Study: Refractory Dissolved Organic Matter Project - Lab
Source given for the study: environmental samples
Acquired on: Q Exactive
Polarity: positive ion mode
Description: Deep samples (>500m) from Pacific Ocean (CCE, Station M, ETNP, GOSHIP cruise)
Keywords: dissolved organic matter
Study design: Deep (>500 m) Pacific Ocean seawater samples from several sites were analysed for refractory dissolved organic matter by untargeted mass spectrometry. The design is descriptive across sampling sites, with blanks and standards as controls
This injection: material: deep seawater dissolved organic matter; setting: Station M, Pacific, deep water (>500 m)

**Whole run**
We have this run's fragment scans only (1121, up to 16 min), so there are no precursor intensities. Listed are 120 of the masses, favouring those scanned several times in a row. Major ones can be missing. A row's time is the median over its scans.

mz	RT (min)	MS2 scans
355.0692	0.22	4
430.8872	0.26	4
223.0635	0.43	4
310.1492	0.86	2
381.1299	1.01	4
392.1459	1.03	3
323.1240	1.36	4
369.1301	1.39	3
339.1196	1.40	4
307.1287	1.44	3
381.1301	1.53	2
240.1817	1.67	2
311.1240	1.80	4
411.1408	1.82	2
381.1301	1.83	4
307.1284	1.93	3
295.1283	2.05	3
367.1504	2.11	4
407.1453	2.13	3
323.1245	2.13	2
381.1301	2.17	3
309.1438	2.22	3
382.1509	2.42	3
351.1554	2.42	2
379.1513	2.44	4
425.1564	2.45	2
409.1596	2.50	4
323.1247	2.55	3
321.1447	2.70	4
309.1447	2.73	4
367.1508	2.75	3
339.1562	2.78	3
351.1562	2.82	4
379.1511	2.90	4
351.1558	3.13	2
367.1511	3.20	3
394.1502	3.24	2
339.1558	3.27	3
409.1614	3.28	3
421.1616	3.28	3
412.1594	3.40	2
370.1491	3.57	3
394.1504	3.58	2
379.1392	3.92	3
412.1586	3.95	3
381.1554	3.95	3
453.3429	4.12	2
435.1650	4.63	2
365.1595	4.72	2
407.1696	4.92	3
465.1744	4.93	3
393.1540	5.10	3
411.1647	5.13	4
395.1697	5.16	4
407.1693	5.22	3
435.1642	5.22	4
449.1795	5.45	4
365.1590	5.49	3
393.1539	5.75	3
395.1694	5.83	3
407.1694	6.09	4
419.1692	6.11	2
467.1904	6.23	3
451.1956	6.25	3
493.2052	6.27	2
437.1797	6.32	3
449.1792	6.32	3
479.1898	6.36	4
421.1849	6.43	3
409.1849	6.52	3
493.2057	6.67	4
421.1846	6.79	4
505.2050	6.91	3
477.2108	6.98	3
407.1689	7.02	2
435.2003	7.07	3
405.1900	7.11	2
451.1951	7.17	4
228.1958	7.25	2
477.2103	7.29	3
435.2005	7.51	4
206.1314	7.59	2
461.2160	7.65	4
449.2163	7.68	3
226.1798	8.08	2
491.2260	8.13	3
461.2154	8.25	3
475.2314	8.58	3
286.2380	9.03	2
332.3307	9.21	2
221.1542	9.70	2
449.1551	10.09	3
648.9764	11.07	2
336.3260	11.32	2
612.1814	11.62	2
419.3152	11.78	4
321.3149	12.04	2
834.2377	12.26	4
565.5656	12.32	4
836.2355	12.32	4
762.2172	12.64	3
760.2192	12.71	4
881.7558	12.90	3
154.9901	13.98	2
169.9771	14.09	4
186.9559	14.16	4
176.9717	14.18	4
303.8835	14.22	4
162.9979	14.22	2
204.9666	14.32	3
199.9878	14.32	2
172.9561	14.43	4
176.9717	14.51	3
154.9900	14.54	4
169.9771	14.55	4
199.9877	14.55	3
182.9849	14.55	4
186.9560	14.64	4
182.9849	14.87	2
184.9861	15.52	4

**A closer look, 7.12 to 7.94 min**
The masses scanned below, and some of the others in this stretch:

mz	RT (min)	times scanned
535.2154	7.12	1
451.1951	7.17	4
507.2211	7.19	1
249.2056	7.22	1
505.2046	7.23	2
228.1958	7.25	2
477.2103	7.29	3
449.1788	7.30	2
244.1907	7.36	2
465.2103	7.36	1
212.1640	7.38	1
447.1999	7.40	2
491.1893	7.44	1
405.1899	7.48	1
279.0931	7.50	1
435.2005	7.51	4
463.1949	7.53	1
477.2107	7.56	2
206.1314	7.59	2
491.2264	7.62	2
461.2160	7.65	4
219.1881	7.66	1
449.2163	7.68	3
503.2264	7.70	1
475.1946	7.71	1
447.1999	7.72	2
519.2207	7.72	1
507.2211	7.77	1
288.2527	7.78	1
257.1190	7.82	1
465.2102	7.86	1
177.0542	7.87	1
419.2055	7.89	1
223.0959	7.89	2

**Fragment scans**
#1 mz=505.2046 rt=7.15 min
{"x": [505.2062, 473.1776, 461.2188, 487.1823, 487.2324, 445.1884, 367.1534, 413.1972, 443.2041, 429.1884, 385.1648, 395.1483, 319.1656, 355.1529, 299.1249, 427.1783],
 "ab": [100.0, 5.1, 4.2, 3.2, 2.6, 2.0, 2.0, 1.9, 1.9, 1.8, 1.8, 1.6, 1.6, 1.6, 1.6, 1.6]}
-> Best ion formula, uncertain: C26H33O10+. A better scan would help confirm this.

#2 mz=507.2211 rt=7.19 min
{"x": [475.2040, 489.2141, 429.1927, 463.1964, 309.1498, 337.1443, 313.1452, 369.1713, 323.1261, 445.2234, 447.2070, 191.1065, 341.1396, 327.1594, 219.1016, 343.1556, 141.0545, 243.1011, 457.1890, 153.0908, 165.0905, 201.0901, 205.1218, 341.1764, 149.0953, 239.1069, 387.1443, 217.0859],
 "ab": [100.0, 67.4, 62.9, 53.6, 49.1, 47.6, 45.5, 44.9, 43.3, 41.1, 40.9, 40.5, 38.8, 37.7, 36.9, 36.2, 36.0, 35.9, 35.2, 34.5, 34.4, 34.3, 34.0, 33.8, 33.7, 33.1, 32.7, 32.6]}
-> Best ion formula, uncertain: C26H35O10+. A better scan would help confirm this.

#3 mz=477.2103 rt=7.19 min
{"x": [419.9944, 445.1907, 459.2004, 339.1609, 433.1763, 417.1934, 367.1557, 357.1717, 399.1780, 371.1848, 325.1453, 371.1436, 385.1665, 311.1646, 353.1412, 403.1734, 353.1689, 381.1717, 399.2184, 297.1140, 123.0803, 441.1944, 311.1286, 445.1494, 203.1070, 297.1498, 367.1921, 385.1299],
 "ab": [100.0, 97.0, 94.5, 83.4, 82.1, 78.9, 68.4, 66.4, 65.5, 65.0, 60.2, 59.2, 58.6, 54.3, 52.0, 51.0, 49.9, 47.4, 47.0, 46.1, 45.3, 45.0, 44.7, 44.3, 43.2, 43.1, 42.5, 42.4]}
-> Composition C25H33O9+; not identified further. A better scan would help confirm this.

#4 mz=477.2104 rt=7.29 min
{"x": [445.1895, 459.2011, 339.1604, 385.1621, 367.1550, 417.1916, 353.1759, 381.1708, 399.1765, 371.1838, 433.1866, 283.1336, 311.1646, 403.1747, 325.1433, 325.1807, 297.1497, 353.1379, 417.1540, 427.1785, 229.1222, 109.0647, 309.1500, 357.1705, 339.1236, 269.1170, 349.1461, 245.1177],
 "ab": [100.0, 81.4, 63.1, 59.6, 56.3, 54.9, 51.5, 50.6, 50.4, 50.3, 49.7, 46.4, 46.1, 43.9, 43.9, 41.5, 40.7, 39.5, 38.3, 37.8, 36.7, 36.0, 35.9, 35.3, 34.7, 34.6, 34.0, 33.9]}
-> Composition C25H33O9+; not identified further. A better scan would help confirm this.

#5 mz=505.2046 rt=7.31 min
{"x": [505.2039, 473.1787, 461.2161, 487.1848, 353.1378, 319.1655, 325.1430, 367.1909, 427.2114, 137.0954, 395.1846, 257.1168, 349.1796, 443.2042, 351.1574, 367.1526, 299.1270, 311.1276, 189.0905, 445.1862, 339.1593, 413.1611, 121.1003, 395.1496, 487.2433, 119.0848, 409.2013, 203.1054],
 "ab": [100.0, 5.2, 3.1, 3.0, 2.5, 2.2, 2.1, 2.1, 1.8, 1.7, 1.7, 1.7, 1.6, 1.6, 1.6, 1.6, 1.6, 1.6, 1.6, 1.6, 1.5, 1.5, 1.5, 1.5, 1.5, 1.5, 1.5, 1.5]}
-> Best ion formula, uncertain: C26H33O10+. A better scan would help confirm this.
Annotated peaks:
119.0848 C9H11+
121.1003 C9H13+
137.0954 C9H13O+
189.0905 C12H13O2+
203.1054 C13H15O2+
257.1168 C16H17O3+
299.1270 C18H19O4+
311.1276 C19H19O4+ (C7H14O6 lost)
325.1430 C20H21O4+ (C6H12O6 lost)
349.1796 C23H25O3+ (C3H8O7 lost)
351.1574 C22H23O4+ (C4H10O6 lost)
353.1378 C21H21O5+ (C5H12O5 lost)
367.1526 C22H23O5+ (C4H10O5 lost)
395.1846 C24H27O5+ (C2H6O5 lost)
427.2114 C25H31O6+ (CH2O4 lost)
443.2042 C25H31O7+ (CH2O3 lost)
461.2161 C25H33O8+ (CO2 lost)
473.1787 C25H29O9+ (CH4O lost)
505.2039 C26H33O10+ (precursor)

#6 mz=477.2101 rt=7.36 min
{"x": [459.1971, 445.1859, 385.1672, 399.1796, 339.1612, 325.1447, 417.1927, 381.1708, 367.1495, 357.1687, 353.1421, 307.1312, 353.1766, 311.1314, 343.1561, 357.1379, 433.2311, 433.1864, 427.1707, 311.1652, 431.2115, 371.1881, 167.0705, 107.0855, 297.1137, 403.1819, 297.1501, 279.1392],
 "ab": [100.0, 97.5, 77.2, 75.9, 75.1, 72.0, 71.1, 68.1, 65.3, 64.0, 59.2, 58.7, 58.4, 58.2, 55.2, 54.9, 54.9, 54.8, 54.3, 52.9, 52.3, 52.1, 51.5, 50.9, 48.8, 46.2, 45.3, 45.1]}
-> Composition C25H33O9+; not identified further. A better scan would help confirm this.

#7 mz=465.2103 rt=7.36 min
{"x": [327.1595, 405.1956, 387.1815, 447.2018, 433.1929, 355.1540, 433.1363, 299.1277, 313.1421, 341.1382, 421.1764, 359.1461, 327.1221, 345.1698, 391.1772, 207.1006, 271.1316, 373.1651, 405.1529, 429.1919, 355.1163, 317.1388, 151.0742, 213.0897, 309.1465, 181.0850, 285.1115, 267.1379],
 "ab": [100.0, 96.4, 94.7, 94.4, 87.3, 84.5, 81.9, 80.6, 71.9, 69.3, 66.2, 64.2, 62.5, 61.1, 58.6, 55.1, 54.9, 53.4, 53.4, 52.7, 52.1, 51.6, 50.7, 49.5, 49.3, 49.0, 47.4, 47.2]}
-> Best ion formula, uncertain: C24H33O9+.

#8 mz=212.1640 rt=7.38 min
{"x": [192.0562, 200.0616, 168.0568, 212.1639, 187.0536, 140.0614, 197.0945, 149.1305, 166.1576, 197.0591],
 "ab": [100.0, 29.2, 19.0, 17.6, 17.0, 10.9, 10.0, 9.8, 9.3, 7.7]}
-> Composition C12H22NO2+; not identified further. A better scan would help confirm this.

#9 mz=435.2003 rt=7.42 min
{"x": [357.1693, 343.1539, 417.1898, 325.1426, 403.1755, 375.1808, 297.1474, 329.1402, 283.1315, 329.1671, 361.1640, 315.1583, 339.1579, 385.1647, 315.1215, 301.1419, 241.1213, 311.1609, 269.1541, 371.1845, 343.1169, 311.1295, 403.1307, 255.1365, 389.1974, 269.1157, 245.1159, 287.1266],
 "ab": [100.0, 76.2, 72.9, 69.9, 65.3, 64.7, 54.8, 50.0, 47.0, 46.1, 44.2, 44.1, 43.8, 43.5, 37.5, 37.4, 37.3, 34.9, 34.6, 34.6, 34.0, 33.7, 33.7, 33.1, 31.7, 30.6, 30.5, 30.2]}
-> Candidate ion formulas, none certain: C24H27N4O4+, score 0.14. Precursor loses H2O to 417.1898, CH2O2 + H2O to 371.1845, C6H12O6 to 255.1365.

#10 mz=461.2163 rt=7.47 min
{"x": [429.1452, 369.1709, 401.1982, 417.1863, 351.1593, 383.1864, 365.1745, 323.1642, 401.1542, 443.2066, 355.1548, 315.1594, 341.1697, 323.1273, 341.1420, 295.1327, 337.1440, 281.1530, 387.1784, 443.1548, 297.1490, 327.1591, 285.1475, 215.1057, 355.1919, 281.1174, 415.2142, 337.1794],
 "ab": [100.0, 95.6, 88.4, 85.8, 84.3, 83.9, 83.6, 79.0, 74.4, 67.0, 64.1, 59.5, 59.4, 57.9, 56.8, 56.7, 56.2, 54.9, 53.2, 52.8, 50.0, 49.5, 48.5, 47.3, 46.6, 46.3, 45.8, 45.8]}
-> Composition C25H33O8+; not identified further. A better scan would help confirm this.

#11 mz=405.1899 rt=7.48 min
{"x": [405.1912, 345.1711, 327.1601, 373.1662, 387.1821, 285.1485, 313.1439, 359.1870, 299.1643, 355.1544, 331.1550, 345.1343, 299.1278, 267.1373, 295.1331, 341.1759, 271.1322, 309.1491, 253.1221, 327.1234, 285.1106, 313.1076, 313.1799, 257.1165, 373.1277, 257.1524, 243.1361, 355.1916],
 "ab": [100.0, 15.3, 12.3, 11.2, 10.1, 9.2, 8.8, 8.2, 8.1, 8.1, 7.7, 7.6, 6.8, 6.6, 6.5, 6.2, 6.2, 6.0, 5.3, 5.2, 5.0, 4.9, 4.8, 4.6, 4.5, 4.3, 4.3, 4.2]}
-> Composition C22H29O7+; not identified further. A better scan would help confirm this.

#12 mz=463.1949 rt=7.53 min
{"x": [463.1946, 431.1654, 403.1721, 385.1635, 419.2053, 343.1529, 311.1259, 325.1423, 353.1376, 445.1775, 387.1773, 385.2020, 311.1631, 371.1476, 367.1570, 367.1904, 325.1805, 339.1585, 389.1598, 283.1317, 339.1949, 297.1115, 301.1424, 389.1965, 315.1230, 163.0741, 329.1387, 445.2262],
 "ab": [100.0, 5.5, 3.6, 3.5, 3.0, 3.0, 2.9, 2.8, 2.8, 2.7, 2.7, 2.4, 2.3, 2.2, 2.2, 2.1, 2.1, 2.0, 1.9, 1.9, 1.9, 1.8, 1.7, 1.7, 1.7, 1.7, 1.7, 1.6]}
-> Best ion formula, uncertain: C24H31O9+. A better scan would help confirm this.
Candidates for C24H30O9 [M+H]+, with the chance of each:
COC(=O)C1CC(OC(C)=O)C(=O)C2C1(C)CCC1C(=O)OC(C(O)c3ccco3)CC12C 21%
COC(=O)C1CC(OC(C)=O)C(=O)C2C1(C)CCC1C(=O)OC(c3ccoc3CO)CC12C 13%
C=C(C)C1CC=C2C(=O)OC(CC(C)(O)C=C3C=C(C(=O)OC)C(OC)(C1)O3)C2OC(C)=O 3%
something else 63%
Annotated peaks:
163.0741 C10H11O2+
283.1317 C18H19O3+ (C6H12O6 lost)
297.1115 C18H17O4+ (C6H14O5 lost)
301.1424 C18H21O4+ (C6H10O5 lost)
311.1259 C19H19O4+ (C5H12O5 lost)
311.1631 C20H23O3+ (C4H8O6 lost)
325.1423 C20H21O4+ (C4H10O5 lost)
339.1585 C21H23O4+ (C3H8O5 lost)
339.1949 C22H27O3+ (C2H4O6 lost)
343.1529 C20H23O5+ (C4H8O4 lost)
353.1376 C21H21O5+
371.1476 C21H23O6+ (C3H8O3 lost)
385.1635 C22H25O6+ (C2H6O3 lost)
387.1773 C22H27O6+ (C2H4O3 lost)
403.1721 C22H27O7+ (C2H4O2 lost)
419.2053 C23H31O7+ (CO2 lost)
463.1946 C24H31O9+ (precursor)

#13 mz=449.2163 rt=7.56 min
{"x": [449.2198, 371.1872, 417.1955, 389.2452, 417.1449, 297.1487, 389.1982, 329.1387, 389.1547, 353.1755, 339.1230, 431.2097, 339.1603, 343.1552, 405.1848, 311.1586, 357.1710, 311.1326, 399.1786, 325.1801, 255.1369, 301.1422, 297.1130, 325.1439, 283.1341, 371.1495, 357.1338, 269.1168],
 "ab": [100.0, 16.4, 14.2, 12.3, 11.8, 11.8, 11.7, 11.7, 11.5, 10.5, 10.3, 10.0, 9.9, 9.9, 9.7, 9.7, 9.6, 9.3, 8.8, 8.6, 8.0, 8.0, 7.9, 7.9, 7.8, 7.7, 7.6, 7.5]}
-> Best ion formula, uncertain: C24H33O8+. A better scan would help confirm this.

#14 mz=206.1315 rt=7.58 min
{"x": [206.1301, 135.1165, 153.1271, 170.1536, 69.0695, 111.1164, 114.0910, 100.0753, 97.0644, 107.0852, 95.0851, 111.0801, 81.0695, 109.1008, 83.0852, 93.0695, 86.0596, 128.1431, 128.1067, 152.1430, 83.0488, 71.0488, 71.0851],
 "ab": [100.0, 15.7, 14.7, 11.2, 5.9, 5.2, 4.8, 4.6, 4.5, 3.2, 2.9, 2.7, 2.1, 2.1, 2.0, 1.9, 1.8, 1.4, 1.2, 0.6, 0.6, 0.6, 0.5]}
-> Precursor loses HCl to 170.1536. Small ions: 170.1536 C10H20NO+, 153.1271 C10H17O+, 135.1165 C10H15+, 128.1431 C8H18N+, 128.1067 C7H14NO+, 114.0910 C6H12NO+, 111.1164 C8H15+, 100.0753 C5H10NO+, 86.0596 C4H8NO+, 83.0852 C6H11+, 69.0695 C5H9+.

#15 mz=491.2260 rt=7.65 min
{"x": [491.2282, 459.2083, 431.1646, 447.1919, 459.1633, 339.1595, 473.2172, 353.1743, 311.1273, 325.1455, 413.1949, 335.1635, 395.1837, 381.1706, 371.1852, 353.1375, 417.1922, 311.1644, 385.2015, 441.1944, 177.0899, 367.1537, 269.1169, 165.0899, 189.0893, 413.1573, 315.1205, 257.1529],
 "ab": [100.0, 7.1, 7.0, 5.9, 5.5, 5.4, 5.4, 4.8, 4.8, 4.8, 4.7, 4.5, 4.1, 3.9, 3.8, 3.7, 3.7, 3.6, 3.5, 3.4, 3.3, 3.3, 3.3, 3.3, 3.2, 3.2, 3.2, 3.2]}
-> Best ion formula, uncertain: C26H35O9+.
Annotated peaks:
165.0899 C10H13O2+
177.0899 C11H13O2+
189.0893 C12H13O2+
257.1529 C17H21O2+
269.1169 C17H17O3+
311.1273 C19H19O4+ (C7H16O5 lost)
315.1205 C18H19O5+ (C8H16O4 lost)
353.1743 C22H25O4+ (C4H10O5 lost)
371.1852 C22H27O5+ (C4H8O4 lost)
395.1837 C24H27O5+
413.1573 C23H25O7+
413.1949 C24H29O6+ (C2H6O3 lost)
491.2282 C26H35O9+ (precursor)

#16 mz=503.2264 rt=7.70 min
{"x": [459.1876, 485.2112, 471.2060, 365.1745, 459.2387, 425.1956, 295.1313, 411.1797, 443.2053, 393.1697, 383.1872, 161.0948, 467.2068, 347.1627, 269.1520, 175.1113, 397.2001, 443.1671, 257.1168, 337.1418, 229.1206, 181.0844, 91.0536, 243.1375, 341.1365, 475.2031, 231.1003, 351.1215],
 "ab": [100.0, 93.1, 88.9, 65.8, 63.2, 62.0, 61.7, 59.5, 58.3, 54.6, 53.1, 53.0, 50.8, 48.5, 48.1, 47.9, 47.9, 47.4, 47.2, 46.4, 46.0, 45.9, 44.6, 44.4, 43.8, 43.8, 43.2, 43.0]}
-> Best ion formula, uncertain: C27H35O9+.
Candidates for C27H34O9 [M+H]+, with the chance of each:
COC(=O)CC1C(C)(C)C2OC34CC2C(=O)C1(C)C3(O)CCC1(C)C(c2ccoc2)OC(=O)CC14O 29%
Cyclocalamin, COC(=O)CC1OC(C)(C)C2C(=O)C(O)C3(C)C(CCC4(C)C(c5ccoc5)OC(=O)C5OC543)C12C 13%
COC(=O)C(O)C1C(C)(C)C2OC34CC2C(=O)C1(C)C3CCC1(C)C(c2ccoc2)OC(=O)CC14O 4%
something else 54%
Annotated peaks:
91.0536 C7H7+
161.0948 C11H13O+
175.1113 C12H15O+
181.0844 C10H13O3+
229.1206 C15H17O2+
231.1003 C14H15O3+
243.1375 C16H19O2+
257.1168 C16H17O3+
269.1520 C18H21O2+
295.1313 C19H19O3+
337.1418 C21H21O4+ (C6H14O5 lost)
341.1365 C20H21O5+ (C7H14O4 lost)
365.1745 C23H25O4+ (C4H10O5 lost)
397.2001 C24H29O5+ (C3H6O4 lost)
411.1797 C24H27O6+ (C3H8O3 lost)
425.1956 C25H29O6+ (C2H6O3 lost)
443.1671 C24H27O8+ (C3H8O lost)
443.2053 C25H31O7+ (C2H4O2 lost)

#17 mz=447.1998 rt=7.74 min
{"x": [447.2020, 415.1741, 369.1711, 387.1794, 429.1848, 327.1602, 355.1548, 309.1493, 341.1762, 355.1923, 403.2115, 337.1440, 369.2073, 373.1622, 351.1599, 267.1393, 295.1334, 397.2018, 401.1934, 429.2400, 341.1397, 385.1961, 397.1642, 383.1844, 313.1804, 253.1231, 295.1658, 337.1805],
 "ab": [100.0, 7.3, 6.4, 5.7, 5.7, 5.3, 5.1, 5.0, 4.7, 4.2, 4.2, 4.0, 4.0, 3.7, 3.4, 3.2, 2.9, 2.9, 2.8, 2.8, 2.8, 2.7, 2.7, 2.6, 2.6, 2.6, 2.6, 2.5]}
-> Best ion formula, uncertain: C24H31O8+. A better scan would help confirm this.

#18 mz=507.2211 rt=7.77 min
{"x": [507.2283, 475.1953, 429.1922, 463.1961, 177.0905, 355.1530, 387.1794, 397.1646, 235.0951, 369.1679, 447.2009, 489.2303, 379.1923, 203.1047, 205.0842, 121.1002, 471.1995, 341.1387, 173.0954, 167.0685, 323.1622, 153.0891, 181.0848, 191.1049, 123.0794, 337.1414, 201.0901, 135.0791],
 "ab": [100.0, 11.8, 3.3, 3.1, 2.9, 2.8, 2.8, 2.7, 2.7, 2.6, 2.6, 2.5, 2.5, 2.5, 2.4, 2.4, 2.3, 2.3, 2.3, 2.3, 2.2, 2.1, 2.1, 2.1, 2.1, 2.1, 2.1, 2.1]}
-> Precursor loses CH4O to 475.1953, 2 H2O to 471.1995. Small ions: 121.1002 C9H13+.

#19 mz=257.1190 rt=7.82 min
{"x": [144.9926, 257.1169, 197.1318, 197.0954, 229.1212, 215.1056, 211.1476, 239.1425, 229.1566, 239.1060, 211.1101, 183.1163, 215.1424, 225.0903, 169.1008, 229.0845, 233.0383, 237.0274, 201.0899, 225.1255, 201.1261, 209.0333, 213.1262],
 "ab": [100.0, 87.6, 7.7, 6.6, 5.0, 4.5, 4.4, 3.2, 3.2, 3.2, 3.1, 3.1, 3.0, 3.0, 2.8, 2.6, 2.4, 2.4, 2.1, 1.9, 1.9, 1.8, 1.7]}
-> Probably not a sample metabolite as such: calcium adduct ion, CaC13H22ONa+.

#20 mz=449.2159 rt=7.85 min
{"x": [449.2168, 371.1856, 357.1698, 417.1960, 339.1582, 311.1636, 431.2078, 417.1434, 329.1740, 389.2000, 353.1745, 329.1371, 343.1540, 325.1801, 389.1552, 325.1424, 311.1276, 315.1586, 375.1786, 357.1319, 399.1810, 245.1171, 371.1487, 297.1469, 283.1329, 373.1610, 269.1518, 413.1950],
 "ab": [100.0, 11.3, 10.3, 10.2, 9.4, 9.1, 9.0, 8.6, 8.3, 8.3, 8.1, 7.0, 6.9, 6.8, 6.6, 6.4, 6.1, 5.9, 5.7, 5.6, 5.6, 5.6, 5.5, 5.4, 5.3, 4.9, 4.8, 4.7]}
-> Likely formula C24H32O8 ([M+H]+, ion C24H33O8+).
Annotated peaks:
245.1171 C15H17O3+
269.1518 C18H21O2+ (C6H12O6 lost)
297.1469 C19H21O3+ (C5H12O5 lost)
311.1636 C20H23O3+ (C4H10O5 lost)
315.1586 C19H23O4+ (C5H10O4 lost)
329.1371 C19H21O5+ (C5H12O3 lost)
329.1740 C20H25O4+ (C4H8O4 lost)
339.1582 C21H23O4+
343.1540 C20H23O5+ (C4H10O3 lost)
353.1745 C22H25O4+
371.1487 C21H23O6+
375.1786 C21H27O6+ (C3H6O2 lost)
413.1950 C24H29O6+ (2 H2O lost)
449.2168 C24H33O8+ (precursor)

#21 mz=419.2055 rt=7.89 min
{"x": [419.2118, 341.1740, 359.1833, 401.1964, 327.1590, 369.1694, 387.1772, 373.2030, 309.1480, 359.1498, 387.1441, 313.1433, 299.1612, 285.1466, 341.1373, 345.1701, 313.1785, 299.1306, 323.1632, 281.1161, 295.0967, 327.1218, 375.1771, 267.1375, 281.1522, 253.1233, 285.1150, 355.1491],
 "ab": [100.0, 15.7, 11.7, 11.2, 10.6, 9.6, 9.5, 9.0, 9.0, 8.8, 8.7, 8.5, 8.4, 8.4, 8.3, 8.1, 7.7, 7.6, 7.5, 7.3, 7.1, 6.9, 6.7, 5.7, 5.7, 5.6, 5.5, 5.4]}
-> Precursor loses C2H4O2 to 359.1833.

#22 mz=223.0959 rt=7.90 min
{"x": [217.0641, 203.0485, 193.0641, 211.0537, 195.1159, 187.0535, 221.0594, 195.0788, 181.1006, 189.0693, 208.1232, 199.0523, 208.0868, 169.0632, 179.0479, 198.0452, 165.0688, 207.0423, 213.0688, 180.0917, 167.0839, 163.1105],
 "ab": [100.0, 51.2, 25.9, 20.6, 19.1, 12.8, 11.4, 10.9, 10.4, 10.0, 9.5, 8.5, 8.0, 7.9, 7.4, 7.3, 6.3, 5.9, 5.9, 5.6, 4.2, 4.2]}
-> Composition C12H15O4+; not identified further. A better scan would help confirm this.

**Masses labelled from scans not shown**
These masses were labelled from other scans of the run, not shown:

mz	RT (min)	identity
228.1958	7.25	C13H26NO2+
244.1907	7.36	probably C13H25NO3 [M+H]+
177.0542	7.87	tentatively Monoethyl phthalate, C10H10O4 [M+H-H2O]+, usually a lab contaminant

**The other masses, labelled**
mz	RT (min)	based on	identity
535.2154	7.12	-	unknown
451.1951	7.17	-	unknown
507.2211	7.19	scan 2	tentatively C26H35O10+
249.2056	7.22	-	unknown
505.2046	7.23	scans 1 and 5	tentatively C26H33O10+
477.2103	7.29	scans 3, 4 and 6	probably C25H33O9+
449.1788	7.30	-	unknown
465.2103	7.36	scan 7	tentatively C24H33O9+
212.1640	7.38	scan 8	probably C12H22NO2+
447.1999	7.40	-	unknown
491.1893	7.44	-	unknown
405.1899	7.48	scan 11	probably C22H29O7+
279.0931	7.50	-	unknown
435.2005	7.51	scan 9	unknown
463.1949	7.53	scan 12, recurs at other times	tentatively C24H31O9+ (perhaps background, or a peak's tail)
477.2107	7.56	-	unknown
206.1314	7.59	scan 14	unknown
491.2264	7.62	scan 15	tentatively C26H35O9+
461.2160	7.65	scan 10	probably C25H33O8+
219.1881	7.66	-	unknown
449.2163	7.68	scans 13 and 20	probably C24H32O8 [M+H]+
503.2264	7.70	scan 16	tentatively C27H35O9+
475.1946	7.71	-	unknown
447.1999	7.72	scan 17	tentatively C24H31O8+
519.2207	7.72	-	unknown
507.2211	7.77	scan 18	unknown
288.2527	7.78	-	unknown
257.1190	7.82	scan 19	probably a calcium adduct ion
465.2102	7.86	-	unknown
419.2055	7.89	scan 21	unknown
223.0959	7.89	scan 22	probably C12H15O4+